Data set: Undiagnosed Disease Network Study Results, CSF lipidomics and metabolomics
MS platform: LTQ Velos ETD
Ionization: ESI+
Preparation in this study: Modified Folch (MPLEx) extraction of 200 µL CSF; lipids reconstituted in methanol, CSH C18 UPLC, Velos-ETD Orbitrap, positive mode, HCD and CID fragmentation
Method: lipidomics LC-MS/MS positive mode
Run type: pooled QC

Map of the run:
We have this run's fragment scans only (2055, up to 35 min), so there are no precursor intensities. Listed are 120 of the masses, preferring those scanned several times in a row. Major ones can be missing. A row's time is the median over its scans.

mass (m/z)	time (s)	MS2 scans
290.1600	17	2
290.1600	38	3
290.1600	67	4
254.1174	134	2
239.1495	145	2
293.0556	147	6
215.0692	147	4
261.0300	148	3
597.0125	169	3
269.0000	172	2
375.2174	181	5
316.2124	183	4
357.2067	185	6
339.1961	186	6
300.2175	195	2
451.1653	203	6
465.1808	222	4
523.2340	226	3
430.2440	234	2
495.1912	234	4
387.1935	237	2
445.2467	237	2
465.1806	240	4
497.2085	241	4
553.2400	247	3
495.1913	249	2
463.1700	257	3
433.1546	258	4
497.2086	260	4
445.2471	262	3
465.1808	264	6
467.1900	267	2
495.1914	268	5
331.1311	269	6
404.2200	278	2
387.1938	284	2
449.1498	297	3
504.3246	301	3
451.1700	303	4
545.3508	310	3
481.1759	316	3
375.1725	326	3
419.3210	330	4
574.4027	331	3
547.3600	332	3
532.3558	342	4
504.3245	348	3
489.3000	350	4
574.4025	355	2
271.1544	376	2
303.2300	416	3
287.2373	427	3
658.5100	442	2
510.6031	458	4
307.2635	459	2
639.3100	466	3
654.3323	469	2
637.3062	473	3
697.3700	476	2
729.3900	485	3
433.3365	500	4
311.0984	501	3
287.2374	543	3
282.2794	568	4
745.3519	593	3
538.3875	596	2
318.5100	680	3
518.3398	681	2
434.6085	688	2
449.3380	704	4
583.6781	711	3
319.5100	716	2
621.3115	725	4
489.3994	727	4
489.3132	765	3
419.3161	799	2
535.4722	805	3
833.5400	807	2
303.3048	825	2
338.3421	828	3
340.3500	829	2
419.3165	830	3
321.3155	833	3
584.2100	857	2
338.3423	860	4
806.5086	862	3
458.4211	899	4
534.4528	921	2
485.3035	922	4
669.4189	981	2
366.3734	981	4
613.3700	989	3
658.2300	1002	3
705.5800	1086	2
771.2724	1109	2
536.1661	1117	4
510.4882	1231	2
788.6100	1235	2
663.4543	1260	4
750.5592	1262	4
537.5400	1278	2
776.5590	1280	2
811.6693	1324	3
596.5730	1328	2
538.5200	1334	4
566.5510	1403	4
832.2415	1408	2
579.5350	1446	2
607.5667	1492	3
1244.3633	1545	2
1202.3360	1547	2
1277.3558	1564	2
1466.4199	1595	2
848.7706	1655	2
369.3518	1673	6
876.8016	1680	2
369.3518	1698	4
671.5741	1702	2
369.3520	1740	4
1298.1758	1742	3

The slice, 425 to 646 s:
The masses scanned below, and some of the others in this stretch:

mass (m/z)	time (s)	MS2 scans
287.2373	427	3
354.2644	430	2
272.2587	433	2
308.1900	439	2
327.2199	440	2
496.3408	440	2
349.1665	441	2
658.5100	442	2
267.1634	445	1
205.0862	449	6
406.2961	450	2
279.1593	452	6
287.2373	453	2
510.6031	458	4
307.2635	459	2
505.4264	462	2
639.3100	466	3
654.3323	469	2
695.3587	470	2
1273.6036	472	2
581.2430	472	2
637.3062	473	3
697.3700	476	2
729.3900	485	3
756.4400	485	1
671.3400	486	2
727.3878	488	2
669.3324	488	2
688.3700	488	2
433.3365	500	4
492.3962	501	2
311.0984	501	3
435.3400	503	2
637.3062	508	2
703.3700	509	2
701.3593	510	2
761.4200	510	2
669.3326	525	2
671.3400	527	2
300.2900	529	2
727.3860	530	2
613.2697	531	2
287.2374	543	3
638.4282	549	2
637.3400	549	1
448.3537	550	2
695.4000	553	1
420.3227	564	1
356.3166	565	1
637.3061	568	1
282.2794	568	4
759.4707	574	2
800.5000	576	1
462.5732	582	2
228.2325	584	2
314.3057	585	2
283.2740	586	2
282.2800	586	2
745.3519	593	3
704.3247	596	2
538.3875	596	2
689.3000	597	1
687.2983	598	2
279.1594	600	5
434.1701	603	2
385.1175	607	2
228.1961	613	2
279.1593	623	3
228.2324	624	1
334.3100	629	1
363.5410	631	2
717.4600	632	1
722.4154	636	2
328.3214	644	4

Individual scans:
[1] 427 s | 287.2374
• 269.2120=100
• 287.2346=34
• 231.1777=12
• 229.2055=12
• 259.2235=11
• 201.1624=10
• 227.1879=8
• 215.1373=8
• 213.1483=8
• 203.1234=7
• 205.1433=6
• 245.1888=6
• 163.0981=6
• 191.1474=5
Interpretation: Ion formula probably C20H31O+. This ion alone may not settle the call. Some main peaks are unassigned, so the spectrum may be mixed.

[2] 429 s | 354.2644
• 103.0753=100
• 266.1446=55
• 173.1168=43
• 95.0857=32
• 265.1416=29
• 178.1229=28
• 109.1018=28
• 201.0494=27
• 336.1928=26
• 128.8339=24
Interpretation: Ion formula probably C20H36NO4+.
Peaks: 178.1229 C11H16NO+ | 173.1168 C9H17O3+ | 109.1018 C8H13+ | 103.0753 C5H11O2+ | 95.0857 C7H11+

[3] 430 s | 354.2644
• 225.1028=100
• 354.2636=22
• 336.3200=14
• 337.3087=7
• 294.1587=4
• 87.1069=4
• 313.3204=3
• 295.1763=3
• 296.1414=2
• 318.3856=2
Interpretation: Ion formula probably C20H36NO4+. This scan alone may not settle the call. Some main peaks are unassigned, so the spectrum may be mixed.

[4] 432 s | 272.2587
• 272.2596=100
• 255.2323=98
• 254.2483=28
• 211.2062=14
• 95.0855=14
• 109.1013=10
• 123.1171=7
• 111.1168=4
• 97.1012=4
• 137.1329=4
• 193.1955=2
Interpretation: C16H33NO2, [M+H]+: Myristoyl Ethanolamide or an isomer (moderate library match). CCCCCCCCCCCCCC(=O)NCCO Shorthand NAE 14:0. The spectrum does not place double bonds or branches. Class: Organic nitrogen compounds / Organonitrogen compounds.
Peaks: 272.2596 precursor | 255.2323 C16H31O2+ (loss of NH3) | 254.2483 C16H32NO+ (loss of H2O) | 211.2062 C14H27O+ (loss of C2H7NO) | 123.1171 C9H15+ | 111.1168 C8H15+ | 109.1013 C8H13+ | 97.1012 C7H13+ | 95.0855 C7H11+

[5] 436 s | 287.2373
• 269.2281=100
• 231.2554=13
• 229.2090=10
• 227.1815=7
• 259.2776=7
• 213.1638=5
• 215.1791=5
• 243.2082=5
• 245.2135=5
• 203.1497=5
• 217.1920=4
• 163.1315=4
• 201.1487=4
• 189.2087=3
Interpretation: Ion formula C20H31O+; adduct and structure open.

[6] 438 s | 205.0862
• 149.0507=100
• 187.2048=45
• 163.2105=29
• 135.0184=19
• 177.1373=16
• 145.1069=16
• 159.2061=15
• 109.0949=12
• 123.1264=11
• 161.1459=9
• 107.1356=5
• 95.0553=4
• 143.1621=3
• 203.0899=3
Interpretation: Ion formula probably C12H13O3+. This scan alone may not settle the call. Some main peaks are unassigned, so the spectrum may be mixed.

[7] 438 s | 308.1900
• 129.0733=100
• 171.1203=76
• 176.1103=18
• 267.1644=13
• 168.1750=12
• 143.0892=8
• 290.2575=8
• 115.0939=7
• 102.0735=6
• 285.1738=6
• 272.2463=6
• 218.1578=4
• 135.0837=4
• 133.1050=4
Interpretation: Ranked ion formulas (unconfirmed): C14H30NO4S+ 0.56. If right, neutral C14H29NO4S, [M+H]+. If C14H30NO4S+: fragment formulas: 218.1578 C11H24NOS+, 176.1103 C8H18NOS+, 171.1203 C10H19S+, 168.1750 C11H22N+, 143.0892 C8H15S+, 129.0733 C7H13S+.

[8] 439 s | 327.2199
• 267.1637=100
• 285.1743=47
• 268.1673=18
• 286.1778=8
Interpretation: Ranked ion formulas (unconfirmed): C18H32ClN2O+ 0.13. Losses from the precursor: C3H6 to 285.1743.

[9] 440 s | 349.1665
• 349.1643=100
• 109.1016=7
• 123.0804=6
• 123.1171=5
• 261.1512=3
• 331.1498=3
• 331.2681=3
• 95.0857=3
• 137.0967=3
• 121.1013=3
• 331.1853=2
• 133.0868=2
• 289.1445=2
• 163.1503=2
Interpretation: Ranked ion formulas (unconfirmed): C20H21N4O2+ 0.51. If right, neutral C20H20N4O2, [M+H]+. If C20H21N4O2+: fragments: 289.1445 C18H17N4+, 137.0967 C9H13O+, 123.1171 C9H15+, 123.0804 C8H11O+, 121.1013 C9H13+, 109.1016 C8H13+, 95.0857 C7H11+.

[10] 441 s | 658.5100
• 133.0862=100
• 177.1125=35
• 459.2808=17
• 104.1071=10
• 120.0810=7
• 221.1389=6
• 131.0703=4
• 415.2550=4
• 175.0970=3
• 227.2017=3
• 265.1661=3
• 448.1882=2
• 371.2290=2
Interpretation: C33H72NO11+; most likely C33H68O11 as [M+NH4]+. No structure assigned.
Chance of each structure for C33H68O11 [M+NH4]+: CCCCCCCCCCCC(C)OCCOCCOCCOCCOCCOCCOCCOCCOCCOCCO: 13% | C13-Alcohol-10-ethoxylate, CCCCCCCCCCCCCOCCOCCOCCOCCOCCOCCOCCOCCOCCOCCO: 11% | other: 76%
Peaks: 459.2808 C20H43O11+ | 221.1389 C10H21O5+ | 177.1125 C8H17O4+ | 133.0862 C6H13O3+

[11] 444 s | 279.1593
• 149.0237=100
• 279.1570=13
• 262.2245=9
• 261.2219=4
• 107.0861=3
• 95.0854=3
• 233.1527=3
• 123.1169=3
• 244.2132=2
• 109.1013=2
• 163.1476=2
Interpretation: C16H23O4+; most likely C16H22O4 as [M+H]+. No structure assigned. Likely class: Benzene and substituted derivatives. This scan alone may not settle the call.
Chance of each structure for C16H22O4 [M+H]+: Dibutyl phthalate, CCCCOC(=O)c1ccccc1C(=O)OCCCC: 28% | Diisobutyl phthalate, CC(C)COC(=O)c1ccccc1C(=O)OCC(C)C: 9% | Octyl hydrogen phthalate, CCCCCCCCOC(=O)c1ccccc1C(=O)O: 4% | MEHP, CCCCC(CC)COC(=O)c1ccccc1C(=O)O: 4% | other: 55%
Peaks: 279.1570 precursor | 149.0237 C8H5O3+

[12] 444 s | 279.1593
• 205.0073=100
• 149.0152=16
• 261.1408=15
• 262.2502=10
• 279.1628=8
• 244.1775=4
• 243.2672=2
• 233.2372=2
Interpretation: Ion formula C16H23O4+; adduct and structure open. This scan alone may not settle the call. Some main peaks are unassigned, so the spectrum may be mixed.

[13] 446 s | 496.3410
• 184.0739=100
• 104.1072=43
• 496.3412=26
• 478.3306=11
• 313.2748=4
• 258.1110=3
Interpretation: [M+H]+ of LPC 16:0, C24H50NO7P (rule-based lipid annotation). The spectrum gives chain length, not branching or attachment site.
Peaks: 496.3412 precursor | 478.3306 C24H49NO6P+ (loss of H2O) | 184.0739 C5H15NO4P+ | 104.1072 C5H14NO+

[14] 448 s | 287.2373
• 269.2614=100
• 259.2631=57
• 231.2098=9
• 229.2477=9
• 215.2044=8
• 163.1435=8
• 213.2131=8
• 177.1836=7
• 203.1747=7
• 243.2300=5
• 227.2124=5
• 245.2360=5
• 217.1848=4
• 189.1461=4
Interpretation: Ion formula probably C20H31O+. This scan alone may not settle the call. Some main peaks are unassigned, so the spectrum may be mixed.

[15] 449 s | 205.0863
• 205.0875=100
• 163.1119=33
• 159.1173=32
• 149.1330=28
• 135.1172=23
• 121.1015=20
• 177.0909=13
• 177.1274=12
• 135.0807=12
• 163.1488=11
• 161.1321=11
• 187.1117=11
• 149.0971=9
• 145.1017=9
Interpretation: Ion formula probably C12H13O3+. This scan alone may not settle the call.

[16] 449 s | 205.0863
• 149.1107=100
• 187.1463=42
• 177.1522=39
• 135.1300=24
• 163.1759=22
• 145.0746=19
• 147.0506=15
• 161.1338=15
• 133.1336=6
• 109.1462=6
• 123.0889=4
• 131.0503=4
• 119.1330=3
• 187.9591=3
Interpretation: Ion formula C12H13O3+; adduct and structure open. This scan alone may not settle the call. Some main peaks are unassigned, so the spectrum may be mixed.

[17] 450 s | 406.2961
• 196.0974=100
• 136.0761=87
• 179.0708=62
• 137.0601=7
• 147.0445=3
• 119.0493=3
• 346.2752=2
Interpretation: [M+H]+ of C24H39NO4; probably methyl 3-(4-hydroxyphenyl)-2-(tetradecanoylamino)propanoate, CCCCCCCCCCCCCC(=O)NC(Cc1ccc(O)cc1)C(=O)OC or a near isomer. Likely class: Carboxylic acids and derivatives.
Peaks: 196.0974 C10H14NO3+ | 179.0708 C10H11O3+ | 137.0601 C8H9O2+ | 136.0761 C8H10NO+

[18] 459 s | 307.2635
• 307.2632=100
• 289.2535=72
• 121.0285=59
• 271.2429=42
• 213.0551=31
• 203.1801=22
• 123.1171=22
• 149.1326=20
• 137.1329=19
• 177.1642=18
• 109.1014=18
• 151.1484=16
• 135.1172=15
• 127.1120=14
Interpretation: C20H35O2+; most likely C20H34O2 as [M+H]+. No structure assigned.
Peaks: 307.2632 precursor | 289.2535 C20H33O+ (loss of H2O) | 271.2429 C20H31+ (loss of 2 H2O) | 203.1801 C15H23+ | 177.1642 C13H21+ | 151.1484 C11H19+ | 149.1326 C11H17+ | 137.1329 C10H17+ | 135.1172 C10H15+ | 127.1120 C8H15O+ | 123.1171 C9H15+ | 109.1014 C8H13+

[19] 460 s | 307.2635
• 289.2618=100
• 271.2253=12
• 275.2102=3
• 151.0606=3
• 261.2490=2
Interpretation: Ion formula probably C20H35O2+. This scan alone may not settle the call. Some main peaks are unassigned, so the spectrum may be mixed.

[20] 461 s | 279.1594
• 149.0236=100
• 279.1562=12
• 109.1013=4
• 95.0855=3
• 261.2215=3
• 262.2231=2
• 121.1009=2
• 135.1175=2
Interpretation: Neutral formula C16H22O4 ([M+H]+); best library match Dibutyl phthalate, SMILES CCCCOC(=O)c1ccccc1C(=O)OCCCC. A positional isomer or stereoisomer could give the same spectrum. Compound class: Benzenoids / Benzene and substituted derivatives.
Peaks: 149.0236 C8H5O3+ | 135.1175 C10H15+ | 121.1009 C9H13+ | 109.1013 C8H13+ | 95.0855 C7H11+

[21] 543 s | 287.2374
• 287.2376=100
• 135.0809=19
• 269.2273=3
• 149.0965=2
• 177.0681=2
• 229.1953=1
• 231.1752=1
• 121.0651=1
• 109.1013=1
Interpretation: C20H31O+; most likely C20H30O as [M+H]+. No structure assigned.
Peaks: 287.2376 precursor | 269.2273 C20H29+ (loss of H2O) | 149.0965 C10H13O+ | 135.0809 C9H11O+

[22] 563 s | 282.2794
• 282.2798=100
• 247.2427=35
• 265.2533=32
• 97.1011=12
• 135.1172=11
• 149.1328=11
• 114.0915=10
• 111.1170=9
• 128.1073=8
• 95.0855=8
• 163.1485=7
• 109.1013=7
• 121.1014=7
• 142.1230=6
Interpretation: C18H35NO, seen as [M+H]+: FA 18:1 amide. (fatty acid amide).
Peaks: 282.2798 precursor | 265.2533 C18H33O+ (loss of NH3) | 247.2427 C18H31+ (loss of H2O + NH3) | 149.1328 C11H17+ | 142.1230 C8H16NO+ | 135.1172 C10H15+ | 128.1073 C7H14NO+ | 121.1014 C9H13+ | 114.0915 C6H12NO+ | 111.1170 C8H15+ | 109.1013 C8H13+ | 97.1011 C7H13+ | 95.0855 C7H11+

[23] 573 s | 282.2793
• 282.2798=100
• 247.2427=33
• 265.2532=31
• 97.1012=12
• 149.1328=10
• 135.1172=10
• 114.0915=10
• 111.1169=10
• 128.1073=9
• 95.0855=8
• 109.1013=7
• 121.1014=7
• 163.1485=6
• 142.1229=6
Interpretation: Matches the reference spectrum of FA 18:1 amide: C18H35NO, ion [M+H]+. Belongs to fatty acid amide.
Peaks: 282.2798 precursor | 265.2532 C18H33O+ (loss of NH3) | 247.2427 C18H31+ (loss of H2O + NH3) | 149.1328 C11H17+ | 142.1229 C8H16NO+ | 135.1172 C10H15+ | 128.1073 C7H14NO+ | 121.1014 C9H13+ | 114.0915 C6H12NO+ | 111.1169 C8H15+ | 109.1013 C8H13+ | 97.1012 C7H13+ | 95.0855 C7H11+

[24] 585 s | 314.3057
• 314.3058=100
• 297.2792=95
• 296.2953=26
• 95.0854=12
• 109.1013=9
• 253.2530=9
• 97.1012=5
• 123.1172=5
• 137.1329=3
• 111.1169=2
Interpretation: [M+H]+ of Heptadecanoyl Ethanolamide (C19H39NO2); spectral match. CCCCCCCCCCCCCCCCC(=O)NCCO Shorthand NAE 17:0. Chain, branch and double-bond positions are not determined. Compound class: Organic nitrogen compounds > Organonitrogen compounds.
Peaks: 314.3058 precursor | 297.2792 C19H37O2+ (loss of NH3) | 296.2953 C19H38NO+ (loss of H2O) | 253.2530 C17H33O+ (loss of C2H7NO) | 123.1172 C9H15+ | 111.1169 C8H15+ | 109.1013 C8H13+ | 97.1012 C7H13+ | 95.0854 C7H11+

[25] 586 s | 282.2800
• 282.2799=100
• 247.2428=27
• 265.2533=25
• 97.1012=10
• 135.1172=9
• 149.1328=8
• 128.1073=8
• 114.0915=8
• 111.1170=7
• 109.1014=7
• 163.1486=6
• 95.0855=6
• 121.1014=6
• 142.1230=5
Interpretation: C18H35NO, seen as [M+H]+: FA 18:1 amide. (fatty acid amide).
Peaks: 282.2799 precursor | 265.2533 C18H33O+ (loss of NH3) | 247.2428 C18H31+ (loss of H2O + NH3) | 149.1328 C11H17+ | 142.1230 C8H16NO+ | 135.1172 C10H15+ | 128.1073 C7H14NO+ | 121.1014 C9H13+ | 114.0915 C6H12NO+ | 111.1170 C8H15+ | 109.1014 C8H13+ | 97.1012 C7H13+ | 95.0855 C7H11+

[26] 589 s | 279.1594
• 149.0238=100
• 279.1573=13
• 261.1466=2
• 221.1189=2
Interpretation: C16H23O4+; most likely C16H22O4 as [M+H]+. No structure assigned. Likely class: Benzene and substituted derivatives.
Chance of each structure for C16H22O4 [M+H]+: Dibutyl phthalate, CCCCOC(=O)c1ccccc1C(=O)OCCCC: 32% | Diisobutyl phthalate, CC(C)COC(=O)c1ccccc1C(=O)OCC(C)C: 6% | Octyl hydrogen phthalate, CCCCCCCCOC(=O)c1ccccc1C(=O)O: 5% | other: 57%
Peaks: 279.1573 precursor | 149.0238 C8H5O3+

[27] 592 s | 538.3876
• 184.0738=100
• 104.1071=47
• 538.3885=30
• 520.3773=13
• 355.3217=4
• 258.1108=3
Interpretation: lysophosphatidylcholine; LPC 19:0; C27H56NO7P; [M+H]+.
Peaks: 538.3885 precursor | 520.3773 C27H55NO6P+ (loss of H2O) | 184.0738 C5H15NO4P+ | 104.1071 C5H14NO+

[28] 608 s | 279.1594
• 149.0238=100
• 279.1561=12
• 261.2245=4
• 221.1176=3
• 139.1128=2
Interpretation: C16H23O4+; most likely C16H22O4 as [M+H]+. No structure assigned. Likely class: Benzene and substituted derivatives.
Peaks: 149.0238 C8H5O3+

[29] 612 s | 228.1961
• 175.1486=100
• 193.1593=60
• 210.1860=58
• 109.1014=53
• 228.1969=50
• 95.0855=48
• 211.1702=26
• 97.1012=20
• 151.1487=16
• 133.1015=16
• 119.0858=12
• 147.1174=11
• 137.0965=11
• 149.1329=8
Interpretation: Ion formula C13H26NO2+; adduct and structure open. Likely class: Fatty Acyls.
Peaks: 228.1969 precursor | 211.1702 C13H23O2+ (loss of NH3) | 210.1860 C13H24NO+ (loss of H2O) | 193.1593 C13H21O+ (loss of H2O + NH3) | 175.1486 C13H19+ (loss of 2 H2O + NH3) | 151.1487 C11H19+ (loss of C2H7NO2) | 149.1329 C11H17+ | 147.1174 C11H15+ | 133.1015 C10H13+ | 119.0858 C9H11+ | 109.1014 C8H13+ | 97.1012 C7H13+ | 95.0855 C7H11+

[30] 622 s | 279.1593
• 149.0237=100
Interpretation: C16H23O4+; most likely C16H22O4 as [M+H]+. No structure assigned. Likely class: Benzene and substituted derivatives.
Chance of each structure for C16H22O4 [M+H]+: Dibutyl phthalate, CCCCOC(=O)c1ccccc1C(=O)OCCCC: 35% | Diisobutyl phthalate, CC(C)COC(=O)c1ccccc1C(=O)OCC(C)C: 7% | Octyl hydrogen phthalate, CCCCCCCCOC(=O)c1ccccc1C(=O)O: 6% | other: 52%
Peaks: 149.0237 C8H5O3+

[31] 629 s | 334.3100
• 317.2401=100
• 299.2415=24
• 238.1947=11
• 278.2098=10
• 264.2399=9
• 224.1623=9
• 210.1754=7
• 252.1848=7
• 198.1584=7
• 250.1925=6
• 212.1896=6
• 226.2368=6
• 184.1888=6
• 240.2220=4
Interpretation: Ion formula probably C22H40NO+. This scan alone may not settle the call. Some main peaks are unassigned, so the spectrum may be mixed.

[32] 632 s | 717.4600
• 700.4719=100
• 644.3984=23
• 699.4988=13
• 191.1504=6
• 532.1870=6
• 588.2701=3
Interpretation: Ion formula probably C42H61N4O6+. This scan alone may not settle the call. Some main peaks are unassigned, so the spectrum may be mixed.

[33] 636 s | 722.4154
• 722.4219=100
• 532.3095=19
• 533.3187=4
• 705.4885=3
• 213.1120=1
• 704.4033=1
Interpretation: Ranked ion formulas (unconfirmed): C35H64NO12S+ 0.52. If right, neutral C35H63NO12S, [M+H]+.

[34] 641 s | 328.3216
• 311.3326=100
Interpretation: Ion formula C20H42NO2+; adduct and structure open. This scan alone may not settle the call. Some main peaks are unassigned, so the spectrum may be mixed.

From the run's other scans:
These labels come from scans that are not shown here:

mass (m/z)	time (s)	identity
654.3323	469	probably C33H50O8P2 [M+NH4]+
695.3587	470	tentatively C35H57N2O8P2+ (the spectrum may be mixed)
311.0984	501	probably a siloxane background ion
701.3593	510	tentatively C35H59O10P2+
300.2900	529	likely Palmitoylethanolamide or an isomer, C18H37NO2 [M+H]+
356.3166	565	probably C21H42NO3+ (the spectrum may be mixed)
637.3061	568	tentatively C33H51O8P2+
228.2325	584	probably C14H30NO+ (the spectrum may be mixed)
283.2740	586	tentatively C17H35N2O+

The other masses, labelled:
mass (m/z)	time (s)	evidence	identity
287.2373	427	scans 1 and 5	tentatively C20H31O+ (the spectrum may be mixed)
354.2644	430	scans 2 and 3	tentatively C20H36NO4+
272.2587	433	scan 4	tentatively Myristoyl Ethanolamide or an isomer, C16H33NO2 [M+H]+
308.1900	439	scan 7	unknown
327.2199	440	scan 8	unknown
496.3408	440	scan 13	LPC 16:0, C24H50NO7P [M+H]+
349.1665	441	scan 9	unknown
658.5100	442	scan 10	probably C33H68O11 [M+NH4]+
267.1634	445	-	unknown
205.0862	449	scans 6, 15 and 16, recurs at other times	tentatively C12H13O3+ (the spectrum may be mixed) (perhaps background, or a peak's tail)
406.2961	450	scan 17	likely methyl 3-(4-hydroxyphenyl)-2-(tetradecanoylamino)propanoate or an isomer, C24H39NO4 [M+H]+
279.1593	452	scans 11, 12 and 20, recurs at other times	putatively Dibutyl phthalate or an isomer, C16H22O4 [M+H]+, usually a lab contaminant (perhaps background, or a peak's tail)
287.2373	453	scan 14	tentatively C20H31O+ (the spectrum may be mixed)
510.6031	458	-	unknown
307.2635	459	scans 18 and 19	probably C20H34O2 [M+H]+
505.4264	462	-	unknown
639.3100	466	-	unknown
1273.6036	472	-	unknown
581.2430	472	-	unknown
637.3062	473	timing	probably [M+H]+ of the molecule that gives 654.3323 (C33H50O8P2)
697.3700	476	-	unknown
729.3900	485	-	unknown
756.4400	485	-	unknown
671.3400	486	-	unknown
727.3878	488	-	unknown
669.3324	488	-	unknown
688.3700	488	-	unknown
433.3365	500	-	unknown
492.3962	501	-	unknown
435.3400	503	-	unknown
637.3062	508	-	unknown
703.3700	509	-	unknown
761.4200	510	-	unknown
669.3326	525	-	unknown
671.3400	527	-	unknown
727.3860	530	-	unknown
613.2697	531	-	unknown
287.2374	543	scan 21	probably C20H30O [M+H]+
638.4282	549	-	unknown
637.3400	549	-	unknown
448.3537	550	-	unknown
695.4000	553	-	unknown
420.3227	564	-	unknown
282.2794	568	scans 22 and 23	putatively FA 18:1 amide, C18H35NO [M+H]+, usually a lab contaminant
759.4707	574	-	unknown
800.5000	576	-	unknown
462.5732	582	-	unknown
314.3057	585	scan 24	putatively Heptadecanoyl Ethanolamide or an isomer, C19H39NO2 [M+H]+
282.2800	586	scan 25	putatively FA 18:1 amide, C18H35NO [M+H]+, usually a lab contaminant
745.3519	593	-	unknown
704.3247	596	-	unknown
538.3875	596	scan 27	LPC 19:0, C27H56NO7P [M+H]+
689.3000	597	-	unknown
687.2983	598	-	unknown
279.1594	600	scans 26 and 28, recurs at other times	probably C16H22O4 [M+H]+ (perhaps background, or a peak's tail)
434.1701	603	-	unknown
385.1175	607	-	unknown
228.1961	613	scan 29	C13H26NO2+
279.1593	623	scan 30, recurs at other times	probably C16H22O4 [M+H]+ (perhaps background, or a peak's tail)
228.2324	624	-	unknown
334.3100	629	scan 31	tentatively C22H40NO+ (the spectrum may be mixed)
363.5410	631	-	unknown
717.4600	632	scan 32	tentatively C42H61N4O6+ (the spectrum may be mixed)
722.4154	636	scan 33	unknown
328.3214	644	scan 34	probably C20H42NO2+ (the spectrum may be mixed)

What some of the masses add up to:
- At 469 s, 2 masses probably come from one molecule, C33H50O8P2: 654.3323 [M+NH4]+ and 637.3062 [M+H]+.